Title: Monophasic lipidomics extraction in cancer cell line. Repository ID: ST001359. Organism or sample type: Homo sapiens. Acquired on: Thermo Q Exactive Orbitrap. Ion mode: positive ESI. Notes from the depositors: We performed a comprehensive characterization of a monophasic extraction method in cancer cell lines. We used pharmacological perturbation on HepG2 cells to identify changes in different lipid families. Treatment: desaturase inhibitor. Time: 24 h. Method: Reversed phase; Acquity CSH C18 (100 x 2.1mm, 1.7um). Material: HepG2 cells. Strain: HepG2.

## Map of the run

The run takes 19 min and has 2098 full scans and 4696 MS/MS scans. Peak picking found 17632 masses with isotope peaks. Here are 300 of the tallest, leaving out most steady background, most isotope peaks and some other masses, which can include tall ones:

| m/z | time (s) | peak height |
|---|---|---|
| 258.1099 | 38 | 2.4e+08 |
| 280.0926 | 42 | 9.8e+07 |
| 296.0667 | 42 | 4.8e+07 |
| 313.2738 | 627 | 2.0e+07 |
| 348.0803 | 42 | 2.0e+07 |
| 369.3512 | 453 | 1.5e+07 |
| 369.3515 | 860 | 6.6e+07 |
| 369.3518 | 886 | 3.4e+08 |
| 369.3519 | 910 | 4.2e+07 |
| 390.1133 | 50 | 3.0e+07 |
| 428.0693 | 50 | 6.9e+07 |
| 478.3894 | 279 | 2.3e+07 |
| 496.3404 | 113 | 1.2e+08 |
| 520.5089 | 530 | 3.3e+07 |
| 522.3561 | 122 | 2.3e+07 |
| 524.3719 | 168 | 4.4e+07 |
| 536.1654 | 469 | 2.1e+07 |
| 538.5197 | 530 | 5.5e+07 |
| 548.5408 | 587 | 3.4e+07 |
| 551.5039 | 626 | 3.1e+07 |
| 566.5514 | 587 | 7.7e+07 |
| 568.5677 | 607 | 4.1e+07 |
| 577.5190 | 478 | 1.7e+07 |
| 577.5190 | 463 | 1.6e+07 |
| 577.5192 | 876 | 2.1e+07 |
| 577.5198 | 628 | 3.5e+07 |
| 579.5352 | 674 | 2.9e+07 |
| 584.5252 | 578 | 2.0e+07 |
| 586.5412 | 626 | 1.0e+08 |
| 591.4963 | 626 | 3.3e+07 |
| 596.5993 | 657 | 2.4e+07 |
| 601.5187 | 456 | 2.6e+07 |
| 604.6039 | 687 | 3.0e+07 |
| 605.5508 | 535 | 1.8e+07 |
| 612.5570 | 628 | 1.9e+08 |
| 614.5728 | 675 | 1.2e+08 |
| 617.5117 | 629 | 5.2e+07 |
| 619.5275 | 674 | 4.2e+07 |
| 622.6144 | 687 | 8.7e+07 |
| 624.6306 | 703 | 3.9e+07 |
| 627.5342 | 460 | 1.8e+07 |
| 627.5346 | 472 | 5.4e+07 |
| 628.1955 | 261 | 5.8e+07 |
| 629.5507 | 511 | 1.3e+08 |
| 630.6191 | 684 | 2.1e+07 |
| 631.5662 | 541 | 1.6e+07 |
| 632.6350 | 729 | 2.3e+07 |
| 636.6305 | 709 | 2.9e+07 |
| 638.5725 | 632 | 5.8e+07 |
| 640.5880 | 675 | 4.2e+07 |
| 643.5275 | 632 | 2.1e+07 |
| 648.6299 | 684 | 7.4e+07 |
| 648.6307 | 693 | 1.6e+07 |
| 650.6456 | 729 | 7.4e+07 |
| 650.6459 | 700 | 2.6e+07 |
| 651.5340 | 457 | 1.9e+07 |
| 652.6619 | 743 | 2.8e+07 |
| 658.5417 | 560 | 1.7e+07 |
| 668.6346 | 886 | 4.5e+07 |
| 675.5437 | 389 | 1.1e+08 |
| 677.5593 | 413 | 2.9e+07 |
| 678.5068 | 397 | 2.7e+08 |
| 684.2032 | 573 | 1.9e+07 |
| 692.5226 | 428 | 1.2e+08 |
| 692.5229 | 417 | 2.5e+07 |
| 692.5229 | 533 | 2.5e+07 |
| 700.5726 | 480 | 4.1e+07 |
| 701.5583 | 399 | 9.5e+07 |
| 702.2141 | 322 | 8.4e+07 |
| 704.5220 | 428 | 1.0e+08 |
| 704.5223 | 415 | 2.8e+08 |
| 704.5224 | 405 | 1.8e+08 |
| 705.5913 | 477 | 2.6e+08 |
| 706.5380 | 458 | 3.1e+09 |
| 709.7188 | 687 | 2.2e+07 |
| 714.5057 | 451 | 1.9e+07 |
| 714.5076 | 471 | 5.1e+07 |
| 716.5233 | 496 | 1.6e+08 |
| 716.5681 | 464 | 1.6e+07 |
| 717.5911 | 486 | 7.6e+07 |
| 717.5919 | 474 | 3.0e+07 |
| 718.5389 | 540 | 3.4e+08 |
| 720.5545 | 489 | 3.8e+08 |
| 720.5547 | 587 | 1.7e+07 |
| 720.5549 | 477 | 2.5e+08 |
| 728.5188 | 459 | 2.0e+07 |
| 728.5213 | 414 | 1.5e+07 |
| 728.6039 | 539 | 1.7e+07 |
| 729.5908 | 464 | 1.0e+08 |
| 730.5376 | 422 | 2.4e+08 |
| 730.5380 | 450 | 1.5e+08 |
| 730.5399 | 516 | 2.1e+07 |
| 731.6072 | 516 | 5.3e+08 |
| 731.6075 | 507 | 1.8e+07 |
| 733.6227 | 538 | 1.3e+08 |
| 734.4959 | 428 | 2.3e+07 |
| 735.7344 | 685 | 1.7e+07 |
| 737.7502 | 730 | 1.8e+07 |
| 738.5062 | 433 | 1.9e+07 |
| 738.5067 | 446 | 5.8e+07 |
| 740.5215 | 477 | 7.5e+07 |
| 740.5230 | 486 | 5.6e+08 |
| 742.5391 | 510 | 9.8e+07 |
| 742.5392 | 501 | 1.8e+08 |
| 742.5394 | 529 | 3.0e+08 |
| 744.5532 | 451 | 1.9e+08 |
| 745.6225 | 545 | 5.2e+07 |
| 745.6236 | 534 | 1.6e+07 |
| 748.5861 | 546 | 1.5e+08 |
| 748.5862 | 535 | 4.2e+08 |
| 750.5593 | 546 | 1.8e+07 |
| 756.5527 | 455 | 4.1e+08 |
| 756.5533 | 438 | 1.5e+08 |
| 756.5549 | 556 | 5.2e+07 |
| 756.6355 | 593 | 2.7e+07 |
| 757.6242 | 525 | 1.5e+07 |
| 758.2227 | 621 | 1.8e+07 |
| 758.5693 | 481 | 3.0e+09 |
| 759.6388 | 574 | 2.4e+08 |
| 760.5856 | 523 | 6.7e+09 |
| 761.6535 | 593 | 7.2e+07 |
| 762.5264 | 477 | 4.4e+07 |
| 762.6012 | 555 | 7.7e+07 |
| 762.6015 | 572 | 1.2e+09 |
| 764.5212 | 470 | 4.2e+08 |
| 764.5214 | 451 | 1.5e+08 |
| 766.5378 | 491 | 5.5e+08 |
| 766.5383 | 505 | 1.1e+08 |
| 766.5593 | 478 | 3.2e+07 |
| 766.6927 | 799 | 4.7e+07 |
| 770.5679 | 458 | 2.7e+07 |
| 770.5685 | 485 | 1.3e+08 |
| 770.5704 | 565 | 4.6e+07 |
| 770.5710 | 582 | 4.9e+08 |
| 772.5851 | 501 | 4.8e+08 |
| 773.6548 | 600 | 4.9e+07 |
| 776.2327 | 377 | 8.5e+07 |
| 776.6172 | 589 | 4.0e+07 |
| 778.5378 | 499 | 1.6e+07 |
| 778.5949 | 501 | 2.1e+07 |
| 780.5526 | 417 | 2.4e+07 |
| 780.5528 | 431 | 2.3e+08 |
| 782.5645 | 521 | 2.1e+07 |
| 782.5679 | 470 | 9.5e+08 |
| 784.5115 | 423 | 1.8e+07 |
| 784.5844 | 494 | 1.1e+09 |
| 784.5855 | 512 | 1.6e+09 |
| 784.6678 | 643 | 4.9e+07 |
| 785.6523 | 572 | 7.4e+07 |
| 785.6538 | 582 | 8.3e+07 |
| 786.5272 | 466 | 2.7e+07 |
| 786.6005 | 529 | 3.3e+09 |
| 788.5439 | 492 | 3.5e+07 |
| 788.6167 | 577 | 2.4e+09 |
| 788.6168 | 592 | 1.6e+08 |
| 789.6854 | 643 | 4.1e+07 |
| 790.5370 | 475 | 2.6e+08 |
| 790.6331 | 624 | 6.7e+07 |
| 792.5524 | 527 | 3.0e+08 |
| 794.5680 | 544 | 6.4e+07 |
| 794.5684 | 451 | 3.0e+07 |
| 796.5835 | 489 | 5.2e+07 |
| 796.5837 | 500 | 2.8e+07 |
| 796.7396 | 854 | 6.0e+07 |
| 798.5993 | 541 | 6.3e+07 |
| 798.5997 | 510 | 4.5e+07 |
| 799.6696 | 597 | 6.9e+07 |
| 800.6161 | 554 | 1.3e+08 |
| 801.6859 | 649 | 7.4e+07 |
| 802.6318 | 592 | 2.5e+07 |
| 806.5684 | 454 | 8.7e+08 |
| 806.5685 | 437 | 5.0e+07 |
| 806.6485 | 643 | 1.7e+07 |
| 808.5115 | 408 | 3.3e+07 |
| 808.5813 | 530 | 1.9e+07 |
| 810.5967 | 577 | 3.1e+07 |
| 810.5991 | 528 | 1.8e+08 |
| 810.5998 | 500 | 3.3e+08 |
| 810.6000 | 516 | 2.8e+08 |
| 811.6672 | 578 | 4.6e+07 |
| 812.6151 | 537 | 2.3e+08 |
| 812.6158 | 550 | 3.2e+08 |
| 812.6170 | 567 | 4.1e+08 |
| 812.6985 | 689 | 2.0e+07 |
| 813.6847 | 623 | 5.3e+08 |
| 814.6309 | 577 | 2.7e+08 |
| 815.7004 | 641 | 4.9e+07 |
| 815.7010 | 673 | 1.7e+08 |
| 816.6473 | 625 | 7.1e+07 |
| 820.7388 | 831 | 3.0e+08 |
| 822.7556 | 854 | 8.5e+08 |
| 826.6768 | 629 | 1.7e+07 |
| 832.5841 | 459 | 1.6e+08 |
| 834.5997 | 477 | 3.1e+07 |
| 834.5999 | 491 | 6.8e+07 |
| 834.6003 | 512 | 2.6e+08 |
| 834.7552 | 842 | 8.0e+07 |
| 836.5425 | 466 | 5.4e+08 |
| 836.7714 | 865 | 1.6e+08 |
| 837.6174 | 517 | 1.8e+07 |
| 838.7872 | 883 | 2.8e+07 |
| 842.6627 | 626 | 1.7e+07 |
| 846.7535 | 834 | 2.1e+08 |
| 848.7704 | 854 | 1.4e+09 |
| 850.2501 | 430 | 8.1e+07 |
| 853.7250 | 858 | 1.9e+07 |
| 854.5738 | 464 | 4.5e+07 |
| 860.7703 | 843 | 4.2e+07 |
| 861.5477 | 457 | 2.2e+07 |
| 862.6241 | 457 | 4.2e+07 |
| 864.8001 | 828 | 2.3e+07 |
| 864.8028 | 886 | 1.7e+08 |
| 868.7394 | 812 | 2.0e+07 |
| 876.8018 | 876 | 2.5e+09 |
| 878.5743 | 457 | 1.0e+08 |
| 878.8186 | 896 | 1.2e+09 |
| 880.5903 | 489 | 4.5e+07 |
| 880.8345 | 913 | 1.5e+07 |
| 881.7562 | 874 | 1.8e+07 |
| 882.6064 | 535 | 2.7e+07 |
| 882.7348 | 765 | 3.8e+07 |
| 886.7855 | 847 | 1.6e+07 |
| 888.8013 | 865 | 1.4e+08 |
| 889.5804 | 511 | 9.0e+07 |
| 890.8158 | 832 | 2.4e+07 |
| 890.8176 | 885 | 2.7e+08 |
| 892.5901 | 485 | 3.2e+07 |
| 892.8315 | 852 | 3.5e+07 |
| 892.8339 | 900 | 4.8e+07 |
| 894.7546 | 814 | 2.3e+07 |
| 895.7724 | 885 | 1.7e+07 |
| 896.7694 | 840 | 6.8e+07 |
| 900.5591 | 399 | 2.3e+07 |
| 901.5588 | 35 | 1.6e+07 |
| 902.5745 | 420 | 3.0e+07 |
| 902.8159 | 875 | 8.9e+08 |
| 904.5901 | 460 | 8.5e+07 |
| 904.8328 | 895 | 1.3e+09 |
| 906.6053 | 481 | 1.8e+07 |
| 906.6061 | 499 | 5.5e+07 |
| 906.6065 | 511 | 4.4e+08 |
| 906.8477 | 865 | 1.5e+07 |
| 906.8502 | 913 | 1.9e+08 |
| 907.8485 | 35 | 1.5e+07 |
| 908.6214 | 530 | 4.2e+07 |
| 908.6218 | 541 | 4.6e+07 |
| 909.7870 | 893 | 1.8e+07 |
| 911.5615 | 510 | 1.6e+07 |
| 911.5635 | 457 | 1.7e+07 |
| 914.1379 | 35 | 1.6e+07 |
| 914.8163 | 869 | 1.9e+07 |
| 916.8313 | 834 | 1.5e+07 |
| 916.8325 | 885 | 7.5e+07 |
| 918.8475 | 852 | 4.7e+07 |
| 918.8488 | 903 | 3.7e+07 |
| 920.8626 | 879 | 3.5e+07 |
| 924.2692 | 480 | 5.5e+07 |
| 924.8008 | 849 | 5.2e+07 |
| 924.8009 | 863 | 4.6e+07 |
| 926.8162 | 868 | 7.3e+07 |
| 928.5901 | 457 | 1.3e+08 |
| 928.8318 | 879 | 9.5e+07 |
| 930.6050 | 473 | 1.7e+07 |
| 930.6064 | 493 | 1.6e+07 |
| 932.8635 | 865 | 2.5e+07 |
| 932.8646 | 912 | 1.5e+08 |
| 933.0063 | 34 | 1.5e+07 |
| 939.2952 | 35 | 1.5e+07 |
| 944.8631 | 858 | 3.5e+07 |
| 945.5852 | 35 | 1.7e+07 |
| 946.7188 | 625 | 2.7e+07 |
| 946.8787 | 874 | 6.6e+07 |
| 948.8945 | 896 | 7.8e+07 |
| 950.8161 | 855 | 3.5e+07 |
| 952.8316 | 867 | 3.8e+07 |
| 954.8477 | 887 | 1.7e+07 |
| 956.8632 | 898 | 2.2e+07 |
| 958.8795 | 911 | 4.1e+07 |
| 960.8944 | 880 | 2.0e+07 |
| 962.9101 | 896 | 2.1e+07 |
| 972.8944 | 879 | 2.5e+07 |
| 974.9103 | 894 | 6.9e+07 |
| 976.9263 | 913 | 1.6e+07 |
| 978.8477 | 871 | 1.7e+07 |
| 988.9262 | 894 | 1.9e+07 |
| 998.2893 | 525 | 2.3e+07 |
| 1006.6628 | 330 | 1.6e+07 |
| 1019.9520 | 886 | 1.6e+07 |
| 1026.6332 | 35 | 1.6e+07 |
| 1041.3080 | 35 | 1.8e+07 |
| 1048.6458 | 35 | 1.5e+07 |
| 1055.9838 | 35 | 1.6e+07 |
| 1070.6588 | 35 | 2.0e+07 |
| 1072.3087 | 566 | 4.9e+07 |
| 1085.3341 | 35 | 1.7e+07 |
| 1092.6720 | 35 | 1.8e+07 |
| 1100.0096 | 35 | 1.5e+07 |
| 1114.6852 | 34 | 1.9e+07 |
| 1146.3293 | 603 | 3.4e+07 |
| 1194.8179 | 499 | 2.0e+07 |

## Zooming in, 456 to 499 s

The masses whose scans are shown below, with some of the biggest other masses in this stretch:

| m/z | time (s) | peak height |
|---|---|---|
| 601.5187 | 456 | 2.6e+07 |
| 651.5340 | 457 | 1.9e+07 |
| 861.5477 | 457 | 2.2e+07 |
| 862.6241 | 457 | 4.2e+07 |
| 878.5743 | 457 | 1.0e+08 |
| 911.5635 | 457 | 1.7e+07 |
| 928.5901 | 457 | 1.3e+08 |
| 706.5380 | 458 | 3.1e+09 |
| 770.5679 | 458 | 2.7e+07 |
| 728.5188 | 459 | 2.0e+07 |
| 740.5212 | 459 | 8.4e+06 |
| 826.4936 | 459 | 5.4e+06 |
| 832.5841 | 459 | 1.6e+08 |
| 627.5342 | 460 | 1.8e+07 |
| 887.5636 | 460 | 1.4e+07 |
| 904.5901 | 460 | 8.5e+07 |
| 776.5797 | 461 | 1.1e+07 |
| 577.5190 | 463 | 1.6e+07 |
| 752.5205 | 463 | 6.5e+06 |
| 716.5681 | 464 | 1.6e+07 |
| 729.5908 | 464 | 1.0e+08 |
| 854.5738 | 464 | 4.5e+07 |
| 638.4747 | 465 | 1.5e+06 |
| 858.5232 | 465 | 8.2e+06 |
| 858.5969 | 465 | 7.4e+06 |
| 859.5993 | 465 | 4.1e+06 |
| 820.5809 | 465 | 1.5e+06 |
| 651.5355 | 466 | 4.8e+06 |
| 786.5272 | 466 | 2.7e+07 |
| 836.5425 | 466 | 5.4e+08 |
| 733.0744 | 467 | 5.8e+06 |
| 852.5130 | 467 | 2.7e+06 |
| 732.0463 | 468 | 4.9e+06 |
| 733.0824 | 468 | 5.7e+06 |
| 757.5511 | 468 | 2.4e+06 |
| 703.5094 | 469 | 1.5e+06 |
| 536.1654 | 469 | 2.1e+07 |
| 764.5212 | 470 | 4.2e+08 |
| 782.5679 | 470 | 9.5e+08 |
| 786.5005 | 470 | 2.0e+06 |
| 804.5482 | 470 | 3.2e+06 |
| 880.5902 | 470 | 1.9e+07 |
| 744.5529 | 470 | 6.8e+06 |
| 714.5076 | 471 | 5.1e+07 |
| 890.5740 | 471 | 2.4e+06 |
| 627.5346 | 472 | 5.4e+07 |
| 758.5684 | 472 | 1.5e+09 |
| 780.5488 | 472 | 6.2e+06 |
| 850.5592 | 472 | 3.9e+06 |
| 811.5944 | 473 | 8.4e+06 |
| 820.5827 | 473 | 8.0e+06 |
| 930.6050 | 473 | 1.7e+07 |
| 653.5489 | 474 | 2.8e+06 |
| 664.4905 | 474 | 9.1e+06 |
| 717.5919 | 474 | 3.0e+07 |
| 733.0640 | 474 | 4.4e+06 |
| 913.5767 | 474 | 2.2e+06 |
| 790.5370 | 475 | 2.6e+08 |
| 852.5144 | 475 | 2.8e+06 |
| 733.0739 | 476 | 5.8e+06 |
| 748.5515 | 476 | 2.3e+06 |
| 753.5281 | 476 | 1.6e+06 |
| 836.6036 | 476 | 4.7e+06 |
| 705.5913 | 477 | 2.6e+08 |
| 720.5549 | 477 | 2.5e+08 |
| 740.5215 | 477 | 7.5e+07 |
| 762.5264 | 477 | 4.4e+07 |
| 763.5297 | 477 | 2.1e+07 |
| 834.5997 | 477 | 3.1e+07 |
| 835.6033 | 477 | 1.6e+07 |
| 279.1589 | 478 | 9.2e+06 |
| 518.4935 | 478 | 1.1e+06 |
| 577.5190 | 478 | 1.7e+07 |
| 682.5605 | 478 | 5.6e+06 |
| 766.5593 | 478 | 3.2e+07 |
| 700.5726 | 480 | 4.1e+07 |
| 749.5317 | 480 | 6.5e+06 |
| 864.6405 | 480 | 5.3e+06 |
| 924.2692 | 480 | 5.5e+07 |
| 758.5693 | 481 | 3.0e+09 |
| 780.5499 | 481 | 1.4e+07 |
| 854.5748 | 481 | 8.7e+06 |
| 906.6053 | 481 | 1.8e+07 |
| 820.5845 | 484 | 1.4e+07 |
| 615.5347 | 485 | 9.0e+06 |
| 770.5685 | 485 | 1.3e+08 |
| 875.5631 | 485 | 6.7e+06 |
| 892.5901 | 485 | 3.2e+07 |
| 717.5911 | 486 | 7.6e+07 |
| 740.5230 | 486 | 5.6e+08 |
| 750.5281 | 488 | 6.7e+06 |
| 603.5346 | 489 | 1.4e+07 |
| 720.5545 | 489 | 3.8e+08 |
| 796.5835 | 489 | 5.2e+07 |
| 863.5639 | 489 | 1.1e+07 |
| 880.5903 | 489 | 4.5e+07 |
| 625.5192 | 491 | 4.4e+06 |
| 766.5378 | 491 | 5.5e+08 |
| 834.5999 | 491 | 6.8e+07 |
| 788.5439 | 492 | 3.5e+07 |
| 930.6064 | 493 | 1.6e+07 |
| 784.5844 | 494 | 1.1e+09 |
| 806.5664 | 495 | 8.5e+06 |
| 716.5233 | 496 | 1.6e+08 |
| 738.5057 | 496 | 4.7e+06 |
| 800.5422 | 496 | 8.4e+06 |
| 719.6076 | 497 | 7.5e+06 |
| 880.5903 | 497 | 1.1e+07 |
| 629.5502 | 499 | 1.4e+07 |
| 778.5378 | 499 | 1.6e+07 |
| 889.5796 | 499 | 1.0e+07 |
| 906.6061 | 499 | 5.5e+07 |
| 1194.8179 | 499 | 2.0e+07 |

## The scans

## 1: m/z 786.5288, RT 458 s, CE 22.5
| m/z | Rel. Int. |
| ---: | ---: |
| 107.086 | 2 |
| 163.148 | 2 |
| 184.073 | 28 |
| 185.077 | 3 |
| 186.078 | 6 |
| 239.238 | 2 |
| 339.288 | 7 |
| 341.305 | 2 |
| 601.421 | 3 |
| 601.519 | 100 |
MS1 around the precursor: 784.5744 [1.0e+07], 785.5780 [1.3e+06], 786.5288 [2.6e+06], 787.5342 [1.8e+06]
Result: PS 36:3, C42H76NO10P, [M+H]+; phosphatidylserine by its class-specific fragments. Sum composition; the individual chains are not resolved.
Peak assignments: 339.288 = C21H39O3+ | 601.519 = C39H69O4+

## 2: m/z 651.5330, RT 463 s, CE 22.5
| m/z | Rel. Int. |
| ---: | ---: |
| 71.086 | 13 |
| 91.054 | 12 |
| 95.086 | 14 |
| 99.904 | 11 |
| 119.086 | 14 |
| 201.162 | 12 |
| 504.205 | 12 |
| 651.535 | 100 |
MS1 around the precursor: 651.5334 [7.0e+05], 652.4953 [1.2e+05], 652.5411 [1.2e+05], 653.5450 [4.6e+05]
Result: Best ion formula, uncertain: C43H71O4+.
Peak assignments: 71.086 = C5H11+ | 91.054 = C7H7+ | 95.086 = C7H11+ | 119.086 = C9H11+ | 651.535 = C43H71O4+ precursor

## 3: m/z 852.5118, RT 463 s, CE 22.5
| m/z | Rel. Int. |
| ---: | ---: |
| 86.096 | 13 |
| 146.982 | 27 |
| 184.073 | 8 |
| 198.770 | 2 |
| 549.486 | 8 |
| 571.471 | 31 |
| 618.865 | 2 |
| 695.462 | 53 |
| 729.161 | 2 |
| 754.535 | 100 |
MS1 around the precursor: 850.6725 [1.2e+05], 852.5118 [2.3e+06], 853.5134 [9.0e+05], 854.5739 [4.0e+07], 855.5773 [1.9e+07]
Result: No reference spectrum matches. No confident formula. Mass differences fit H3PO4 to 754.535. By mass alone: 86.096 C5H12N+.

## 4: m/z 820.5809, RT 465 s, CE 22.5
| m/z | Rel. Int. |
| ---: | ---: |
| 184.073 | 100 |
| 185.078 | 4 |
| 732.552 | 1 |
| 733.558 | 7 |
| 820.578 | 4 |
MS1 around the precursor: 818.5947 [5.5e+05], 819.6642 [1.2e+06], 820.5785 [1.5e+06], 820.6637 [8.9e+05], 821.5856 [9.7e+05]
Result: C47H83NO8P+; most likely C47H82NO8P as [M+H]+. No structure assigned. A better scan would help confirm this. (p = 0.70).
Peak assignments: 184.073 = C5H15NO4P+ | 820.578 = C47H83NO8P+ precursor

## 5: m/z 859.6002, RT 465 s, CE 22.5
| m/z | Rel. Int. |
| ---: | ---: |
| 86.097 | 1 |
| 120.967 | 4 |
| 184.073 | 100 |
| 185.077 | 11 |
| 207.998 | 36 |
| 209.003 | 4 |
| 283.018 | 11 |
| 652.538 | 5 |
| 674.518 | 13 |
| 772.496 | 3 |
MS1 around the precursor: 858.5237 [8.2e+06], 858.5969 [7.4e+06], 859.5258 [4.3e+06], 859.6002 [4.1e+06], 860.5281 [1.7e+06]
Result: Probably PC 42:8, C50H84NO8P, as [M+H]+. The selected precursor is its M+1 isotope peak. (p = 0.76) The spectrum may be mixed.

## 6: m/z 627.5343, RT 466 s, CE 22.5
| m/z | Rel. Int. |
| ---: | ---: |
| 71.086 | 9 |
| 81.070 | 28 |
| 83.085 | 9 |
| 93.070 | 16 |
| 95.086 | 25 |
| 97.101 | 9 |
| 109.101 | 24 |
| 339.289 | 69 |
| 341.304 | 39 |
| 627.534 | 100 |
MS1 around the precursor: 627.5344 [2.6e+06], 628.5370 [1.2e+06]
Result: C41H71O4+; most likely C41H72O5 as [M+H-H2O]+. No structure assigned. (p = 0.77).
Peak assignments: 71.086 = C5H11+ | 81.070 = C6H9+ | 83.085 = C6H11+ | 93.070 = C7H9+ | 95.086 = C7H11+ | 97.101 = C7H13+ | 109.101 = C8H13+ | 339.289 = C21H39O3+ | 341.304 = C21H41O3+ | 627.534 = C41H71O4+ precursor

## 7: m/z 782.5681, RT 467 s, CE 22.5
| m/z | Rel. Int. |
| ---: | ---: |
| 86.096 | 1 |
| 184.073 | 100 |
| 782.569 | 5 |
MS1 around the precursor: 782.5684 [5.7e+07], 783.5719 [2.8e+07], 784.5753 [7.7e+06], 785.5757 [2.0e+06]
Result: Probably PC 36:4, C44H80NO8P, as [M+H]+. (p = 0.74).
Peak assignments: 184.073 = C5H15NO4P+ | 782.569 = C44H81NO8P+ precursor

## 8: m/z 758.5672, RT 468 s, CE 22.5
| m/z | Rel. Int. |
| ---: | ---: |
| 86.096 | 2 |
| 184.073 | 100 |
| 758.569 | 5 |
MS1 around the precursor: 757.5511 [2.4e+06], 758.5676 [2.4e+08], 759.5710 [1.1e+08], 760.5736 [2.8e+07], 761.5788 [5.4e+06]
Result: C42H81NO8P+; most likely C42H80NO8P as [M+H]+. No structure assigned. (p = 0.89). Likely class: Glycerophospholipids.
Peak assignments: 184.073 = C5H15NO4P+ | 758.569 = C42H81NO8P+ precursor

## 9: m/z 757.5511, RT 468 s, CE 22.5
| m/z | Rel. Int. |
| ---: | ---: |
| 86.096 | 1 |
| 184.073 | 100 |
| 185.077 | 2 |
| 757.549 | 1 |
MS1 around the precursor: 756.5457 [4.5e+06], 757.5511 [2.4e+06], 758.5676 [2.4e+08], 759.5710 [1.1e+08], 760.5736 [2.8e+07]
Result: Tentatively the lipid PE 36:4 (C41H74NO8P, [M+NH4]+). Another ion of the same compound would help confirm this. (p = 0.52).
Peak assignments: 184.073 = C5H15NO4P+ | 757.549 = C41H78N2O8P+ precursor

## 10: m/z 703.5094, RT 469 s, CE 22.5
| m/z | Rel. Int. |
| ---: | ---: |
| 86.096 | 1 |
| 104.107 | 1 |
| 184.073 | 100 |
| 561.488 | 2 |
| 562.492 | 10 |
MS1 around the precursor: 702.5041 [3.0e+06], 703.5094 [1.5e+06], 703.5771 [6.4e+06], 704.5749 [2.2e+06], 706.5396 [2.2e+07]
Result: Ion formula C38H73NO8P+; adduct and structure open. (p = 0.98) Likely class: Glycerophospholipids. The selected precursor is its M+1 isotope peak. The spectrum may be mixed.

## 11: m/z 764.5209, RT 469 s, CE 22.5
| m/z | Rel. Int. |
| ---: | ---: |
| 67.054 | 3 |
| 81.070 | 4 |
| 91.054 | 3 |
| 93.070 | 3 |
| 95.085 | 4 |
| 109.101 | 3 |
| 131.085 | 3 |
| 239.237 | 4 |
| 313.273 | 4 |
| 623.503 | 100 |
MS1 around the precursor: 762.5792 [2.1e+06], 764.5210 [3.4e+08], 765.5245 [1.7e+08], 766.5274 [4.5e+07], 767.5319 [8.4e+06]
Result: Lipid: PE 38:6 (C43H74NO8P, [M+H]+). Sum composition; the individual chains are not resolved.
Peak assignments: 95.085 = C7H11+ | 623.503 = C41H67O4+

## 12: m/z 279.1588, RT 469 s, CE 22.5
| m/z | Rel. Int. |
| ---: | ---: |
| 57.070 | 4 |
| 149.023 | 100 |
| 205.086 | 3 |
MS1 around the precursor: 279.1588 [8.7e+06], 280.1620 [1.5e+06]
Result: C16H23O4+; most likely C16H22O4 as [M+H]+. No structure assigned. (p = 0.77). Likely class: Benzene and substituted derivatives.
Peak assignments: 149.023 = C8H5O3+
Possible structures for C16H22O4 [M+H]+ (probability): Dibutyl phthalate, CCCCOC(=O)c1ccccc1C(=O)OCCCC: 0.44 | Diisobutyl phthalate, CC(C)COC(=O)c1ccccc1C(=O)OCC(C)C: 0.09 | Butyl isobutyl phthalate, CCCCOC(=O)c1ccccc1C(=O)OCC(C)C: 0.06 | Octyl hydrogen phthalate, CCCCCCCCOC(=O)c1ccccc1C(=O)O: 0.05 | other: 0.36

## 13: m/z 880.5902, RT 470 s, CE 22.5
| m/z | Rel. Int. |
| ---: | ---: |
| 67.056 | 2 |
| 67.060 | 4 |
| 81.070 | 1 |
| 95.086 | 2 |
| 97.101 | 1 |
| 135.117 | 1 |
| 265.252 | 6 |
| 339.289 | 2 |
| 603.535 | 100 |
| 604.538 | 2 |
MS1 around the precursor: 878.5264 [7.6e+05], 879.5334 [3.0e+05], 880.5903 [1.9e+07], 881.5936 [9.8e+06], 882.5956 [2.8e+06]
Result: Lipid: PI 36:2 (C45H83O13P, [M+NH4]+). Only the total of carbons and double bonds is known.
Peak assignments: 265.252 = C18H33O+ | 603.535 = C39H71O4+

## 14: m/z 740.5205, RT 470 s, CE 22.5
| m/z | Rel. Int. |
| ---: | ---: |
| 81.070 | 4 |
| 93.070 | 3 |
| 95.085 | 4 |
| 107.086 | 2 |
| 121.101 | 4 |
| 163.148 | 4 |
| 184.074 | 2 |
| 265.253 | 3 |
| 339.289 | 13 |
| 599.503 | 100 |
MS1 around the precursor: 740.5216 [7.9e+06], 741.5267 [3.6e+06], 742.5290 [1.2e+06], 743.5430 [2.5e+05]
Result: PE 36:4, C41H74NO8P, [M+H]+; phosphatidylethanolamine by its class-specific fragments.
Peak assignments: 339.289 = C21H39O3+ | 599.503 = C39H67O4+

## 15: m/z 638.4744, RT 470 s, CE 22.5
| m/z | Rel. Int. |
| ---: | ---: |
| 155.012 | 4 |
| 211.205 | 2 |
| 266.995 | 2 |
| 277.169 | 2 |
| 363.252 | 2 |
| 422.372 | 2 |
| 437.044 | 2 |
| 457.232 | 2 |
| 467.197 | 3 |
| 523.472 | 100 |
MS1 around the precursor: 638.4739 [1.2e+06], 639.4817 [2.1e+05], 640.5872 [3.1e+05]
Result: Best ion formula, uncertain: C33H69NO8P+. A better scan would help confirm this.

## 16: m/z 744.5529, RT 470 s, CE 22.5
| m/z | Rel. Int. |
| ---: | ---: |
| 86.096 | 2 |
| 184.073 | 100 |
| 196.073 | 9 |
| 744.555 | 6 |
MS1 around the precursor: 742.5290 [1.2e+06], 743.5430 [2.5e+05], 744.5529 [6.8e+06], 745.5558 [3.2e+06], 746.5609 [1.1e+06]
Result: Best ion formula, uncertain: C41H79NO8P+.
Peak assignments: 184.073 = C5H15NO4P+ | 196.073 = C6H15NO4P+ | 744.555 = C41H79NO8P+ precursor

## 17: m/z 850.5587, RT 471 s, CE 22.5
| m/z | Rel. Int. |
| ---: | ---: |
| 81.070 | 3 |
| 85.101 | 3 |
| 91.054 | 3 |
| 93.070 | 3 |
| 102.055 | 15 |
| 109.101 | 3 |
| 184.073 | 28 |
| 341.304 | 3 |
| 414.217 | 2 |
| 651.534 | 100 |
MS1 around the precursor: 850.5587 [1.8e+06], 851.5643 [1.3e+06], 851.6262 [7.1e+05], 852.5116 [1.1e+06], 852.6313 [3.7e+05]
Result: Tentatively CCC=CCC=CCC=CCC=CCC=CCC=CCCC(=O)OC(COC(=O)CCCCCCCCCCCCCCCCC)COP(=O)(O)OCCNCC(=O)O or a related isomer (C47H80NO10P, [M+H]+). (p = 0.64). Likely class: Glycerophospholipids.
Peak assignments: 102.055 = C4H8NO2+ | 184.073 = C5H15NO4P+

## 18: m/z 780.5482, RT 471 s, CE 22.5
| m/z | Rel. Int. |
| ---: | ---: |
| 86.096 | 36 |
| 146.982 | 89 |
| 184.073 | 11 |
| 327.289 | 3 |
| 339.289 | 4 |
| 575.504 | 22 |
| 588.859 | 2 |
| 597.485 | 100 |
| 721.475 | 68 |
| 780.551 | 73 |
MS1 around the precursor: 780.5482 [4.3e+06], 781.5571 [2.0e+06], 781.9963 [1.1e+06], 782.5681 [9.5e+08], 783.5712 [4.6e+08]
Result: Comes out with scan 8, and the two masses fit one molecule, C42H80NO8P, as [M+H]+ there and [M+Na]+ here. That would make the ion C42H80NNaO8P+.
Peak assignments: 86.096 = C5H12N+ | 146.982 = C2H5NaO4P+ | 721.475 = C39H71NaO8P+ | 780.551 = C42H80NNaO8P+ precursor

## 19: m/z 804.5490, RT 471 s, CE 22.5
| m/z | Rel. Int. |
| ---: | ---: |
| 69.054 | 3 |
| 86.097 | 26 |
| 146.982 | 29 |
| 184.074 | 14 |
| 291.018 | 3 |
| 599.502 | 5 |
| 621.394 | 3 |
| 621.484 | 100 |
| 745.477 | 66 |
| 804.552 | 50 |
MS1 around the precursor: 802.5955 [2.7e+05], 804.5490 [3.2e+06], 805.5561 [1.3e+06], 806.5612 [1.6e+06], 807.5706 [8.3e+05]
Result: C44H80NNaO8P+; most likely C44H80NO8P as [M+Na]+. No structure assigned. (p = 0.72). Likely class: Glycerophospholipids.
Peak assignments: 86.097 = C5H12N+ | 146.982 = C2H5NaO4P+ | 745.477 = C41H71NaO8P+ | 804.552 = C44H80NNaO8P+ precursor

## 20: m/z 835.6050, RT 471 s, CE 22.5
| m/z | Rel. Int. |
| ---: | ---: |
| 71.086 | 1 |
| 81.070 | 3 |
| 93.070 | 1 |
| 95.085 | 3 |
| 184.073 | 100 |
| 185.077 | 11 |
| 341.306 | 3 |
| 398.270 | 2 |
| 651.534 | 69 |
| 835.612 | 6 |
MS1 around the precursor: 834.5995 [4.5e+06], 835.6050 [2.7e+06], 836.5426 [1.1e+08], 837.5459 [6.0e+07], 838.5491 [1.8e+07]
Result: Probably PC 40:6, C48H84NO8P, as [M+H]+. The selected precursor is its M+1 isotope peak. (p = 0.84)

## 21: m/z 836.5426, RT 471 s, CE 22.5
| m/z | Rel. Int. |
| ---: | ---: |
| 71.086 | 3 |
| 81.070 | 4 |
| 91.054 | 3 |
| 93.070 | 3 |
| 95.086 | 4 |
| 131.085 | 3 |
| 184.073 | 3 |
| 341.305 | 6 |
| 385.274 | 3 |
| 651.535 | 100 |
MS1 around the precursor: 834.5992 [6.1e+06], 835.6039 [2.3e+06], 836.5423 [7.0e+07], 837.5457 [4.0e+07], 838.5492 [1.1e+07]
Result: Level 3: PS 40:6 | C46H78NO10P | [M+H]+. Sum composition; the individual chains are not resolved.
Peak assignments: 95.086 = C7H11+ | 341.305 = C21H41O3+

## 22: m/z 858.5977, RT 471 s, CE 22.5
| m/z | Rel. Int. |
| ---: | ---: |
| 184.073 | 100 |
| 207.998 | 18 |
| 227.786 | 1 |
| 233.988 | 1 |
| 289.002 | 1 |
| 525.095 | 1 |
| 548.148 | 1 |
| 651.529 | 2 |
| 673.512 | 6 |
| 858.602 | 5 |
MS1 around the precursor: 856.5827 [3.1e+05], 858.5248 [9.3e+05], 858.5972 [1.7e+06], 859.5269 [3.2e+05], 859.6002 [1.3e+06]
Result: Level 3: PC 42:8 | C50H84NO8P | [M+H]+. Sum composition; the individual chains are not resolved.
Peak assignments: 184.073 = C5H15NO4P+ | 858.602 = C50H85NO8P+ precursor

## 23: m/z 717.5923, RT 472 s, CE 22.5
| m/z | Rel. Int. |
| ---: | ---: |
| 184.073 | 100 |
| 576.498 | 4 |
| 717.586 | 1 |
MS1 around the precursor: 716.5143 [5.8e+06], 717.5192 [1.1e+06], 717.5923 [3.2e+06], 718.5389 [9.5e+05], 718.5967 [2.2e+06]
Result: C40H82N2O6P+; most likely C40H81N2O6P as [M+H]+. No structure assigned. (p = 0.85). Likely class: Sphingolipids.
Peak assignments: 184.073 = C5H15NO4P+ | 717.586 = C40H82N2O6P+ precursor

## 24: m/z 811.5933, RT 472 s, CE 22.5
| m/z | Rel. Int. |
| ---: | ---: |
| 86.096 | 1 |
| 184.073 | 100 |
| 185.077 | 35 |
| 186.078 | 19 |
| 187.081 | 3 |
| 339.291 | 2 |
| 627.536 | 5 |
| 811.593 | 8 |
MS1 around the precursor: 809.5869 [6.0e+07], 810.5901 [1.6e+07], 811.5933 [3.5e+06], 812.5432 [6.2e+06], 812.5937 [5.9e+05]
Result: Best ion formula, uncertain: C45H84N2O8P+. Another ion of the same compound would help confirm this. (p = 0.55).
Peak assignments: 184.073 = C5H15NO4P+ | 811.593 = C45H84N2O8P+ precursor

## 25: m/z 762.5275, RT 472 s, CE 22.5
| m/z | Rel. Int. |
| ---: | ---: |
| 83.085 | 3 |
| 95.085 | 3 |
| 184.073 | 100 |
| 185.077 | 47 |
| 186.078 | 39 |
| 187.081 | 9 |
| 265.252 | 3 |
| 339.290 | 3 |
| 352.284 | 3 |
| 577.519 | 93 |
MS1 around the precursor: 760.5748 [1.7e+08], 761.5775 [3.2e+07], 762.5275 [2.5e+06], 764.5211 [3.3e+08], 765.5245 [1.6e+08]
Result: [M+H]+ of PS 34:1, C40H76NO10P. (p = 0.99).
Peak assignments: 184.073 = C5H15NO4P+ | 577.519 = C37H69O4+

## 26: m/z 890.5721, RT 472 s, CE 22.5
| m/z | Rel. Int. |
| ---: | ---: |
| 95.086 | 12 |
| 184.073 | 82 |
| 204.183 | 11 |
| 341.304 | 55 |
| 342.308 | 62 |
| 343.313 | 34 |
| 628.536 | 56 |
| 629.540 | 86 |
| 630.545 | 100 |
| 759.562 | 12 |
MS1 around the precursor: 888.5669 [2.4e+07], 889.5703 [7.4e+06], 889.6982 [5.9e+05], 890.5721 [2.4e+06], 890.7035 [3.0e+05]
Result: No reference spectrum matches. No confident formula. By mass alone: 95.086 C7H11+.

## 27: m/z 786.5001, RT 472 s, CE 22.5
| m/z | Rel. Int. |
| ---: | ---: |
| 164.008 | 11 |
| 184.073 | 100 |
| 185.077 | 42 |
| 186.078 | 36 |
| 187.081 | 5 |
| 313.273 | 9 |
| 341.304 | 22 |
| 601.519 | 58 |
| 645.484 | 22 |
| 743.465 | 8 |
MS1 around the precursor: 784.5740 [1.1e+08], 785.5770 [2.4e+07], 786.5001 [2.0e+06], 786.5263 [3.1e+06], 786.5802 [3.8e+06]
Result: Elutes with scan 11, and the two masses fit one molecule, C43H74NO8P, as [M+H]+ there and [M+Na]+ here. So this ion is probably C43H74NNaO8P+.
Peak assignments: 164.008 = C2H8NNaO4P+ | 313.273 = C19H37O3+ | 341.304 = C21H41O3+ | 645.484 = C41H66NaO4+ | 743.465 = C41H69NaO8P+

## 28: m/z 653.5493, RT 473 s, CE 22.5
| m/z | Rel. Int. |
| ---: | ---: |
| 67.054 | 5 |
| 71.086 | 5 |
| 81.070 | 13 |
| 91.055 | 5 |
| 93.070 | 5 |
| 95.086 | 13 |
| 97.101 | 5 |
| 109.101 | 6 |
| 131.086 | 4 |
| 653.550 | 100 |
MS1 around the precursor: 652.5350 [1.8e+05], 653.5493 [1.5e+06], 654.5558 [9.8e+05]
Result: C43H73O4+; most likely C43H74O5 as [M+H-H2O]+. No structure assigned. (p = 0.82). Likely class: Glycerolipids. A better scan would help confirm this.
Peak assignments: 67.054 = C5H7+ | 71.086 = C5H11+ | 81.070 = C6H9+ | 91.055 = C7H7+ | 93.070 = C7H9+ | 95.086 = C7H11+ | 97.101 = C7H13+ | 109.101 = C8H13+ | 131.086 = C10H11+ | 653.550 = C43H73O4+ precursor

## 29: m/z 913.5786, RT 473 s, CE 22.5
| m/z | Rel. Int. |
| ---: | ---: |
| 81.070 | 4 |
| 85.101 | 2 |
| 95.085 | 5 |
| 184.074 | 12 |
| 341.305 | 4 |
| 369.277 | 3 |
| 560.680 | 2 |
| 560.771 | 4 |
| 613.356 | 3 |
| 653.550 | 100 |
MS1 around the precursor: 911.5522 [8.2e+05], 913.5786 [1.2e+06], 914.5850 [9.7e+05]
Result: [M+H]+ of PI 40:5, C49H85O13P. (p = 0.95).
Peak assignments: 95.085 = C7H11+

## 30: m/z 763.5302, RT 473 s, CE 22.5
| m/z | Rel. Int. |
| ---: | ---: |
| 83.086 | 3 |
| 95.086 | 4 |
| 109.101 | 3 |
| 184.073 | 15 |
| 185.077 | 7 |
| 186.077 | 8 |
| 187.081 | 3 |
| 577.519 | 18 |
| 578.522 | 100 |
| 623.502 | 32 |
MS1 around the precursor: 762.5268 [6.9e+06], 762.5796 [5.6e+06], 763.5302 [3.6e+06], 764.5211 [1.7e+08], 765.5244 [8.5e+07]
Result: Best ion formula, uncertain: C42H77NaO8P+. Another ion of the same compound would help confirm this. (p = 0.55).
Peak assignments: 95.086 = C7H11+

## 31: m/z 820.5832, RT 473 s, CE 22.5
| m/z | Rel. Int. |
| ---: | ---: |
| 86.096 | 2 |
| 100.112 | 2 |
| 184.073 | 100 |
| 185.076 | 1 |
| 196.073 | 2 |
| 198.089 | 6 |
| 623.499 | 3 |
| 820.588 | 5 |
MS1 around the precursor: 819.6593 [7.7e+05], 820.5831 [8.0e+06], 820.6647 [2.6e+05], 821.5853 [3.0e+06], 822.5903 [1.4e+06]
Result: Best ion formula, uncertain: C47H83NO8P+. (p = 0.79).
Peak assignments: 184.073 = C5H15NO4P+ | 198.089 = C6H17NO4P+ | 820.588 = C47H83NO8P+ precursor

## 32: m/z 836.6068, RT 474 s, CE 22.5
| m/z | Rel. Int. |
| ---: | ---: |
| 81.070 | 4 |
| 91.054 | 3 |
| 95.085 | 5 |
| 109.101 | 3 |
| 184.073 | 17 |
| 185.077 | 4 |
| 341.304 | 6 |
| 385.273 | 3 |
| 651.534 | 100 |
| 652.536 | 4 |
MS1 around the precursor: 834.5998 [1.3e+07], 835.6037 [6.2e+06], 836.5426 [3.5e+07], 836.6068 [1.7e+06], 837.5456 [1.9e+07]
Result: Tentatively the lipid PC 40:6 (C48H84NO8P, [M+H]+). The selected precursor is its M+2 isotope peak. (p = 0.56) The spectrum may be mixed.

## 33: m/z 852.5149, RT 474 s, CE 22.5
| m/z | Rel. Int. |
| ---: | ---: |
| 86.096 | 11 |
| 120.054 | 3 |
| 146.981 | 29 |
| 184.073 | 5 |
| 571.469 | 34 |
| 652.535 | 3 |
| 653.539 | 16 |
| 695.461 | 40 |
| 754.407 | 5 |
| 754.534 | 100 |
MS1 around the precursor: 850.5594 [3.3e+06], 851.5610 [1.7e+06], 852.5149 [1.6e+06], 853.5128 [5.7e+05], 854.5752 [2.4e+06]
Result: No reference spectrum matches. No confident formula. Mass differences fit H3PO4 to 754.534. By mass alone: 86.096 C5H12N+.

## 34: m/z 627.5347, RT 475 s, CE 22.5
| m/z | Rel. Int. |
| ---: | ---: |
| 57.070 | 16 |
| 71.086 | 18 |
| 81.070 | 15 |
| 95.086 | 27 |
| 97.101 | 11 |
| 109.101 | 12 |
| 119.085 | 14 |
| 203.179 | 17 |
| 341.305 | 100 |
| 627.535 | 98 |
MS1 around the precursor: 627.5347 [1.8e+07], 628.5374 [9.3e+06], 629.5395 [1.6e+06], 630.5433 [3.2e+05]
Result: Best ion formula, uncertain: C41H71O4+. (p = 0.51).
Peak assignments: 57.070 = C4H9+ | 71.086 = C5H11+ | 81.070 = C6H9+ | 95.086 = C7H11+ | 97.101 = C7H13+ | 109.101 = C8H13+ | 119.085 = C9H11+ | 203.179 = C15H23+ | 341.305 = C21H41O3+ | 627.535 = C41H71O4+ precursor

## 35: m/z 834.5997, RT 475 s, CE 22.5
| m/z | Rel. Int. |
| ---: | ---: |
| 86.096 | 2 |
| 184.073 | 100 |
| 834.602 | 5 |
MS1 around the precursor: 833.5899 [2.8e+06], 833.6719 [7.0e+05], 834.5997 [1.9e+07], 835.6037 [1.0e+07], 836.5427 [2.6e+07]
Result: C48H85NO8P+; most likely C48H84NO8P as [M+H]+. No structure assigned. (p = 0.87). Likely class: Glycerophospholipids.
Peak assignments: 184.073 = C5H15NO4P+ | 834.602 = C48H85NO8P+ precursor

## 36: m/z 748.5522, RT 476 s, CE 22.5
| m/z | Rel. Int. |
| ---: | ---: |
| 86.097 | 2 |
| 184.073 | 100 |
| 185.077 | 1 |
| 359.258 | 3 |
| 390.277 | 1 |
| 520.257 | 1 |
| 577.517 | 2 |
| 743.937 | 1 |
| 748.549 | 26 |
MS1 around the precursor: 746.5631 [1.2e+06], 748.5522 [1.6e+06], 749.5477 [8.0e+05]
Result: Probably PC 32:1;O, C40H78NO9P, as [M+H]+. (p = 0.79).
Peak assignments: 184.073 = C5H15NO4P+ | 748.549 = C40H79NO9P+ precursor

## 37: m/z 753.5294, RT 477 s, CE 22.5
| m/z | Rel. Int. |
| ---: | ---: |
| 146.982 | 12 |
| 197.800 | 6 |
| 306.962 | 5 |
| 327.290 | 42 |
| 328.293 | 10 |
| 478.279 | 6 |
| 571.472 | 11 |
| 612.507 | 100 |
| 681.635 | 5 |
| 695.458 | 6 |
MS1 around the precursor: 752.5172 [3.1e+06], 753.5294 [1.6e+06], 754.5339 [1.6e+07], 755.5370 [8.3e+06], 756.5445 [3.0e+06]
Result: Best ion formula, uncertain: C42H75NO8P+. The selected precursor is its M+1 isotope peak. (p = 0.64)

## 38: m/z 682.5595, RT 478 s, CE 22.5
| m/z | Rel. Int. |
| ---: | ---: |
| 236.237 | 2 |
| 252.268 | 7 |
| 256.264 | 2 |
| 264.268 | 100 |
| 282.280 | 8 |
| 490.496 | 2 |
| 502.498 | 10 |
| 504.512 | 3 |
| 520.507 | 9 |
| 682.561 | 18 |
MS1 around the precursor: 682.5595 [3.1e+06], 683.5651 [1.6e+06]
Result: Probably HexCer 34:1;O2, C40H77NO8, as [M+H-H2O]+. (p = 0.81).
Peak assignments: 252.268 = C17H34N+ | 264.268 = C18H34N+ | 282.280 = C18H36NO+ | 502.498 = C34H64NO+ | 520.507 = C34H66NO2+ | 682.561 = C40H76NO7+ precursor

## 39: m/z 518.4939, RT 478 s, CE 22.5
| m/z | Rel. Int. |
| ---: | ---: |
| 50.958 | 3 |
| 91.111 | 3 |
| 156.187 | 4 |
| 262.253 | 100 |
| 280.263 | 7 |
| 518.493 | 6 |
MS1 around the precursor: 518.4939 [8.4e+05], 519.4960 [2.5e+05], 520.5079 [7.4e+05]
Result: Tentatively the lipid Cer 34:2;O2 (C34H65NO3, [M+H-H2O]+). (p = 0.53).
Peak assignments: 262.253 = C18H32N+ | 280.263 = C18H34NO+ | 518.493 = C34H64NO2+ precursor

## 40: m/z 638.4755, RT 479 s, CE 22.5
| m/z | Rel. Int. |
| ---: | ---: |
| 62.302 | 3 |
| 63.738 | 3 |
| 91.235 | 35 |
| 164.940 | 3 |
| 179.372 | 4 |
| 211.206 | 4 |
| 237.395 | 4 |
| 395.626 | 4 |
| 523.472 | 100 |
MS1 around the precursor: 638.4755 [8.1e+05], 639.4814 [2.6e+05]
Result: Best ion formula, uncertain: C33H69NO8P+. A better scan would help confirm this.

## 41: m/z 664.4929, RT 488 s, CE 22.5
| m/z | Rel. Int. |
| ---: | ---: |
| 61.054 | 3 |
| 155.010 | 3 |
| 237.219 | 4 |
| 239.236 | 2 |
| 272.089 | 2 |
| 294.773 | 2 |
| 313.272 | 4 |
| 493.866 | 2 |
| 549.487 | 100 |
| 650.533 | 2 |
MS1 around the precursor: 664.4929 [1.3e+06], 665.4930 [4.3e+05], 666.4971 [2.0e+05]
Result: Ion formula C35H71NO8P+; adduct and structure open. (p = 1.00) Likely class: Glycerophospholipids.

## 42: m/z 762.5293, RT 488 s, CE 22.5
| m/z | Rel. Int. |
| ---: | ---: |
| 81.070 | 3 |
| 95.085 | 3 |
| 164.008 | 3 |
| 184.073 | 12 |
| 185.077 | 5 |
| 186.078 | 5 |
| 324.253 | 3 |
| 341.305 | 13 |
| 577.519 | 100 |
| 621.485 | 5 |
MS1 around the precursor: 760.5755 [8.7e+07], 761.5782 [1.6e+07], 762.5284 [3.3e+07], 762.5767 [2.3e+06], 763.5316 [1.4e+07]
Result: Fragments are those of a phosphatidylserine. Mass fits PS 34:1, C40H76NO10P, as [M+H]+. Sum composition; the individual chains are not resolved.
Peak assignments: 341.305 = C21H41O3+ | 577.519 = C37H69O4+ | 621.485 = C34H70O7P+

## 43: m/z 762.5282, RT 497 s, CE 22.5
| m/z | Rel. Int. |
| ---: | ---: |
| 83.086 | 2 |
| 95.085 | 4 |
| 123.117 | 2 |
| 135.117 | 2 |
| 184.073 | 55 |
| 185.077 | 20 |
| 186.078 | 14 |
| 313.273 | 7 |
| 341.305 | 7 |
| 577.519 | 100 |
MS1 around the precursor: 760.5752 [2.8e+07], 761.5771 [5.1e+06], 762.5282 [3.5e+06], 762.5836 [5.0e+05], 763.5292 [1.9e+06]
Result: [M+H]+ of PS 34:1, C40H76NO10P (rule-based lipid annotation).
Peak assignments: 95.085 = C7H11+ | 313.273 = C19H37O3+ | 341.305 = C21H41O3+ | 577.519 = C37H69O4+

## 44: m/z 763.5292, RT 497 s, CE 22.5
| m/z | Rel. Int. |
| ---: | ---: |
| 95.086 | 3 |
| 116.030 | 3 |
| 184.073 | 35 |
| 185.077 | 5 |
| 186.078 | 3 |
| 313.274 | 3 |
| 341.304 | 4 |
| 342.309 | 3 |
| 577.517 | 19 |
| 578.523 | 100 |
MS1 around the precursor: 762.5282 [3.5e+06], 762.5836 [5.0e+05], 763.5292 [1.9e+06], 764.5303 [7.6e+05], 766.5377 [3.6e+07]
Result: Probably PS 34:1, C40H76NO10P, as [M+H]+. The selected precursor is its M+1 isotope peak. (p = 0.90)

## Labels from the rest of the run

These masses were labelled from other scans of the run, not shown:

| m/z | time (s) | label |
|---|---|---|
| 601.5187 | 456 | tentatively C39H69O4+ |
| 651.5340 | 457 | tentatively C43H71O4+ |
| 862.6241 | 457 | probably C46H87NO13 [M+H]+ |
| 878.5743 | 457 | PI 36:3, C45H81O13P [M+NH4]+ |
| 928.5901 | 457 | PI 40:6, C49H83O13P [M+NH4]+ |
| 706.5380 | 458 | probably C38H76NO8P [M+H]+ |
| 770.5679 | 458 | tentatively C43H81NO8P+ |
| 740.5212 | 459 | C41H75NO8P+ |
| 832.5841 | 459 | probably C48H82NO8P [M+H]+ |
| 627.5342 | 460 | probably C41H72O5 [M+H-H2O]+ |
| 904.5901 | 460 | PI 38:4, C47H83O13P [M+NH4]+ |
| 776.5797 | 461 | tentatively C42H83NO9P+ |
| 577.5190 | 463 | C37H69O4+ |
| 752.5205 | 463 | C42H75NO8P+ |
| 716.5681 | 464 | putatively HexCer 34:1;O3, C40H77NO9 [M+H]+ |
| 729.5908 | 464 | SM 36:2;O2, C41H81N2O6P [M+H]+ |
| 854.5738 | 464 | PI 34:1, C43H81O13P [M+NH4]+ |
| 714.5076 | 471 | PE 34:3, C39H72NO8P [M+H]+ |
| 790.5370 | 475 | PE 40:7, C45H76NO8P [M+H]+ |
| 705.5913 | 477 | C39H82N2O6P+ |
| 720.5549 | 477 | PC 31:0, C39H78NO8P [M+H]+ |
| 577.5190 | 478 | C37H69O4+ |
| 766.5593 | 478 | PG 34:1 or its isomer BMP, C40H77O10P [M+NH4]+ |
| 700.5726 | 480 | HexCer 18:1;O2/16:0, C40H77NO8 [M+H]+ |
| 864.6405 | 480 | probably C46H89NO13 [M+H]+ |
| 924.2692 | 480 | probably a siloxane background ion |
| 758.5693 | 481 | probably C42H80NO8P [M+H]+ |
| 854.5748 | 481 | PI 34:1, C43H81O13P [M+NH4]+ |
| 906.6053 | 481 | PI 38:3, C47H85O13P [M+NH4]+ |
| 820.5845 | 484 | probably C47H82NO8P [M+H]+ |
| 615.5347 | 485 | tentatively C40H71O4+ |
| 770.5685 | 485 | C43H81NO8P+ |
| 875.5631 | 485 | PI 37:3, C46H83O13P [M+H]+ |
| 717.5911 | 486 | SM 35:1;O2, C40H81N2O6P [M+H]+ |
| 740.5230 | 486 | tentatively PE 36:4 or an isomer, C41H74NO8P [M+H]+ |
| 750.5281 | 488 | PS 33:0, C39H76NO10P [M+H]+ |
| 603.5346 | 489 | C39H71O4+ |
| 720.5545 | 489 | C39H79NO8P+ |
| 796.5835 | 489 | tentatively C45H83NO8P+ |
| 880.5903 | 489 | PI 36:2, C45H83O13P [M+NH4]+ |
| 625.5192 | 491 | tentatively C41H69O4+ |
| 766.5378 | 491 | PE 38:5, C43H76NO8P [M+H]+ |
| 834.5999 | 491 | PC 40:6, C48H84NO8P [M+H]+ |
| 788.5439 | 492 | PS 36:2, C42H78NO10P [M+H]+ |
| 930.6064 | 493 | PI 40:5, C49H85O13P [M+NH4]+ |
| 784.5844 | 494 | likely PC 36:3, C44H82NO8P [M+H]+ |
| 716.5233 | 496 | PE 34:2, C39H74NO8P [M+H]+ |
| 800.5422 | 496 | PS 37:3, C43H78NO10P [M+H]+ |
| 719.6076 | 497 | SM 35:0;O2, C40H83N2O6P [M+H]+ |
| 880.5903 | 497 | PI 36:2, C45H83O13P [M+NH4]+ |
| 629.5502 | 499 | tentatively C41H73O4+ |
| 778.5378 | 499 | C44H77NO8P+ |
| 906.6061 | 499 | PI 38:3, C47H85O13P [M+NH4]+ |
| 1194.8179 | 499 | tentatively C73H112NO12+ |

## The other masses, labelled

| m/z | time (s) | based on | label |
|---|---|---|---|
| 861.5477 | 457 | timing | probably [M+H]+ of the molecule that gives 878.5743 (PI 36:3) |
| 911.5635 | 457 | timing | probably [M+H]+ of the molecule that gives 928.5901 (PI 40:6) |
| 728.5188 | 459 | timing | probably [M+Na]+ of the molecule that gives 706.5380 (C38H76NO8P) |
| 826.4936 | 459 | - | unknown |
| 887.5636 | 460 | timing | probably [M+H]+ of the molecule that gives 904.5901 (PI 38:4) |
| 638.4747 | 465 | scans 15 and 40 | tentatively C33H69NO8P+ |
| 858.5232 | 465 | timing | probably [M+Na]+ of the molecule that gives 836.5425 (PS 40:6) |
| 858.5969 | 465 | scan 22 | PC 42:8, C50H84NO8P [M+H]+ |
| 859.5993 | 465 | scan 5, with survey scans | probably an isotope peak of 858.5969 |
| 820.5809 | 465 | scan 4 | probably C47H82NO8P [M+H]+ |
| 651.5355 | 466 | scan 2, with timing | C43H71O4+, probably an in-source fragment of the molecule that gives 836.5425 (PS 40:6) |
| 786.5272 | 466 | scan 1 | PS 36:3, C42H76NO10P [M+H]+ |
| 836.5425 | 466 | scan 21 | PS 40:6, C46H78NO10P [M+H]+ |
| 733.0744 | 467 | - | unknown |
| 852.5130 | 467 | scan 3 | unknown |
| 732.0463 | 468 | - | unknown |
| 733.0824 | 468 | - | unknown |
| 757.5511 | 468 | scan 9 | tentatively PE 36:4, C41H74NO8P [M+NH4]+ |
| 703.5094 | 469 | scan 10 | perhaps an isotope peak of C38H73NO8P+ |
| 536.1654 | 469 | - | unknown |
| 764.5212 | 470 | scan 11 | PE 38:6, C43H74NO8P [M+H]+ |
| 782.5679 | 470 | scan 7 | likely PC 36:4, C44H80NO8P [M+H]+ |
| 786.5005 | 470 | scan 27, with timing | probably [M+Na]+ of the molecule that gives 764.5212 (PE 38:6) |
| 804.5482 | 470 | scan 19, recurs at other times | probably C44H80NO8P [M+Na]+ (perhaps background, or a peak's tail) |
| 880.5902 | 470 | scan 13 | PI 36:2, C45H83O13P [M+NH4]+ |
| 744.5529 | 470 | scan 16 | tentatively C41H79NO8P+ |
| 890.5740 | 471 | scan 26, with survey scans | probably an isotope peak of 887.5634 |
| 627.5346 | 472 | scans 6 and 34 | probably C41H72O5 [M+H-H2O]+ |
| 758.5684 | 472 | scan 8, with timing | probably [M+H]+ of the molecule that gives 780.5488 (C42H80NO8P) |
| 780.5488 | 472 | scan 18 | probably C42H80NO8P [M+Na]+ |
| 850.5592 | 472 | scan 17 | tentatively CCC=CCC=CCC=CCC=CCC=CCC=CCCC(=O)OC(COC(=O)CCCCCCCCCCCCCCCCC)COP(=O)(O)OCCNCC(=O)O or an isomer, C47H80NO10P [M+H]+ |
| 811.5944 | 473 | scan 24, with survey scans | probably an isotope peak of 808.5839, and not the ion that its scan alone suggests |
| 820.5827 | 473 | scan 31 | tentatively C47H83NO8P+ |
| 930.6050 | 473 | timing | probably [M+NH4]+ of the molecule that gives 913.5767 (PI 40:5) |
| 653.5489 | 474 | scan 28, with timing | C43H73O4+, probably an in-source fragment of the molecule that gives 913.5767 (PI 40:5) |
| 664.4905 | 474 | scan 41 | C35H71NO8P+ |
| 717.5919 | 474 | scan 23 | probably C40H81N2O6P [M+H]+ |
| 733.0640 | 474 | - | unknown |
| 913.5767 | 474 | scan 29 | PI 40:5, C49H85O13P [M+H]+ |
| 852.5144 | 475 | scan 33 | unknown |
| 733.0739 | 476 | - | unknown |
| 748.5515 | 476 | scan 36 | likely PC 32:1;O, C40H78NO9P [M+H]+ |
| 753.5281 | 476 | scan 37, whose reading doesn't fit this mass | unknown |
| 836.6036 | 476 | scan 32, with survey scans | probably an isotope peak of 834.5997 |
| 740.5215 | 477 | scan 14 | PE 36:4, C41H74NO8P [M+H]+ |
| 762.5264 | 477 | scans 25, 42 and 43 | PS 34:1, C40H76NO10P [M+H]+ |
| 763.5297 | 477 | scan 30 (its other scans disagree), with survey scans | probably an isotope peak of 762.5264, and not the ion that its scan alone suggests |
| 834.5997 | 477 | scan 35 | probably C48H84NO8P [M+H]+ |
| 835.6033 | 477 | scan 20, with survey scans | probably an isotope peak of 834.5997 |
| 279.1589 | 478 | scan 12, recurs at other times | probably C16H22O4 [M+H]+ (perhaps background, or a peak's tail) |
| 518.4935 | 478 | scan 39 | tentatively Cer 34:2;O2, C34H65NO3 [M+H-H2O]+ |
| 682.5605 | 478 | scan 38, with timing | probably [M+H-H2O]+ of the molecule that gives 700.5726 (HexCer 18:1;O2/16:0) |
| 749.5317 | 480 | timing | probably [M+H]+ of the molecule that gives 766.5593 (PG 34:1 or its isomer BMP) |
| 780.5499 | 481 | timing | probably [M+Na]+ of the molecule that gives 758.5693 (C42H80NO8P) |
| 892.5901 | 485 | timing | probably [M+NH4]+ of the molecule that gives 875.5631 (PI 37:3) |
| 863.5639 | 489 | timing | probably [M+H]+ of the molecule that gives 880.5903 (PI 36:2) |
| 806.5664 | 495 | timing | probably [M+Na]+ of the molecule that gives 784.5844 (likely PC 36:3) |
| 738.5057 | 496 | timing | probably [M+Na]+ of the molecule that gives 716.5233 (PE 34:2) |
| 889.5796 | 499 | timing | probably [M+H]+ of the molecule that gives 906.6061 (PI 38:3) |

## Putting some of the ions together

- At 457 s, 2 masses probably come from one molecule, PI 40:6 (C49H83O13P): 928.5901 [M+NH4]+ and 911.5635 [M+H]+.
- At 457 s, 2 masses probably come from one molecule, PI 36:3 (C45H81O13P): 878.5743 [M+NH4]+ and 861.5477 [M+H]+.
- At 458 s, 2 masses probably come from one molecule, C38H76NO8P: 706.5380 [M+H]+ and 728.5188 [M+Na]+.
- At 460 s, 2 masses probably come from one molecule, PI 38:4 (C47H83O13P): 904.5901 [M+NH4]+ and 887.5636 [M+H]+.
- At 466 s, 3 masses probably come from one molecule, PS 40:6 (C46H78NO10P): 836.5425 [M+H]+, 858.5232 [M+Na]+ and 651.5355 fragment.
- At 470 s, 2 masses probably come from one molecule, PE 38:6 (C43H74NO8P): 764.5212 [M+H]+ and 786.5005 [M+Na]+.
- At 472 s, 2 masses probably come from one molecule, C42H80NO8P: 780.5488 [M+Na]+ and 758.5684 [M+H]+.
- At 474 s, 3 masses probably come from one molecule, PI 40:5 (C49H85O13P): 913.5767 [M+H]+, 930.6050 [M+NH4]+ and 653.5489 fragment.
- At 478 s, 2 masses probably come from one molecule, PG 34:1 or its isomer BMP (C40H77O10P): 766.5593 [M+NH4]+ and 749.5317 [M+H]+.
- At 480 s, 2 masses probably come from one molecule, HexCer 18:1;O2/16:0 (C40H77NO8): 700.5726 [M+H]+ and 682.5605 [M+H-H2O]+.
- At 481 s, 2 masses probably come from one molecule, C42H80NO8P: 758.5693 [M+H]+ and 780.5499 [M+Na]+.
- At 485 s, 2 masses probably come from one molecule, PI 37:3 (C46H83O13P): 875.5631 [M+H]+ and 892.5901 [M+NH4]+.
- At 489 s, 2 masses probably come from one molecule, PI 36:2 (C45H83O13P): 880.5903 [M+NH4]+ and 863.5639 [M+H]+.
- At 494 s, 2 masses probably come from one molecule, likely PC 36:3 (C44H82NO8P): 784.5844 [M+H]+ and 806.5664 [M+Na]+.
- At 496 s, 2 masses probably come from one molecule, PE 34:2 (C39H74NO8P): 716.5233 [M+H]+ and 738.5057 [M+Na]+.
- At 499 s, 2 masses probably come from one molecule, PI 38:3 (C47H85O13P): 906.6061 [M+NH4]+ and 889.5796 [M+H]+.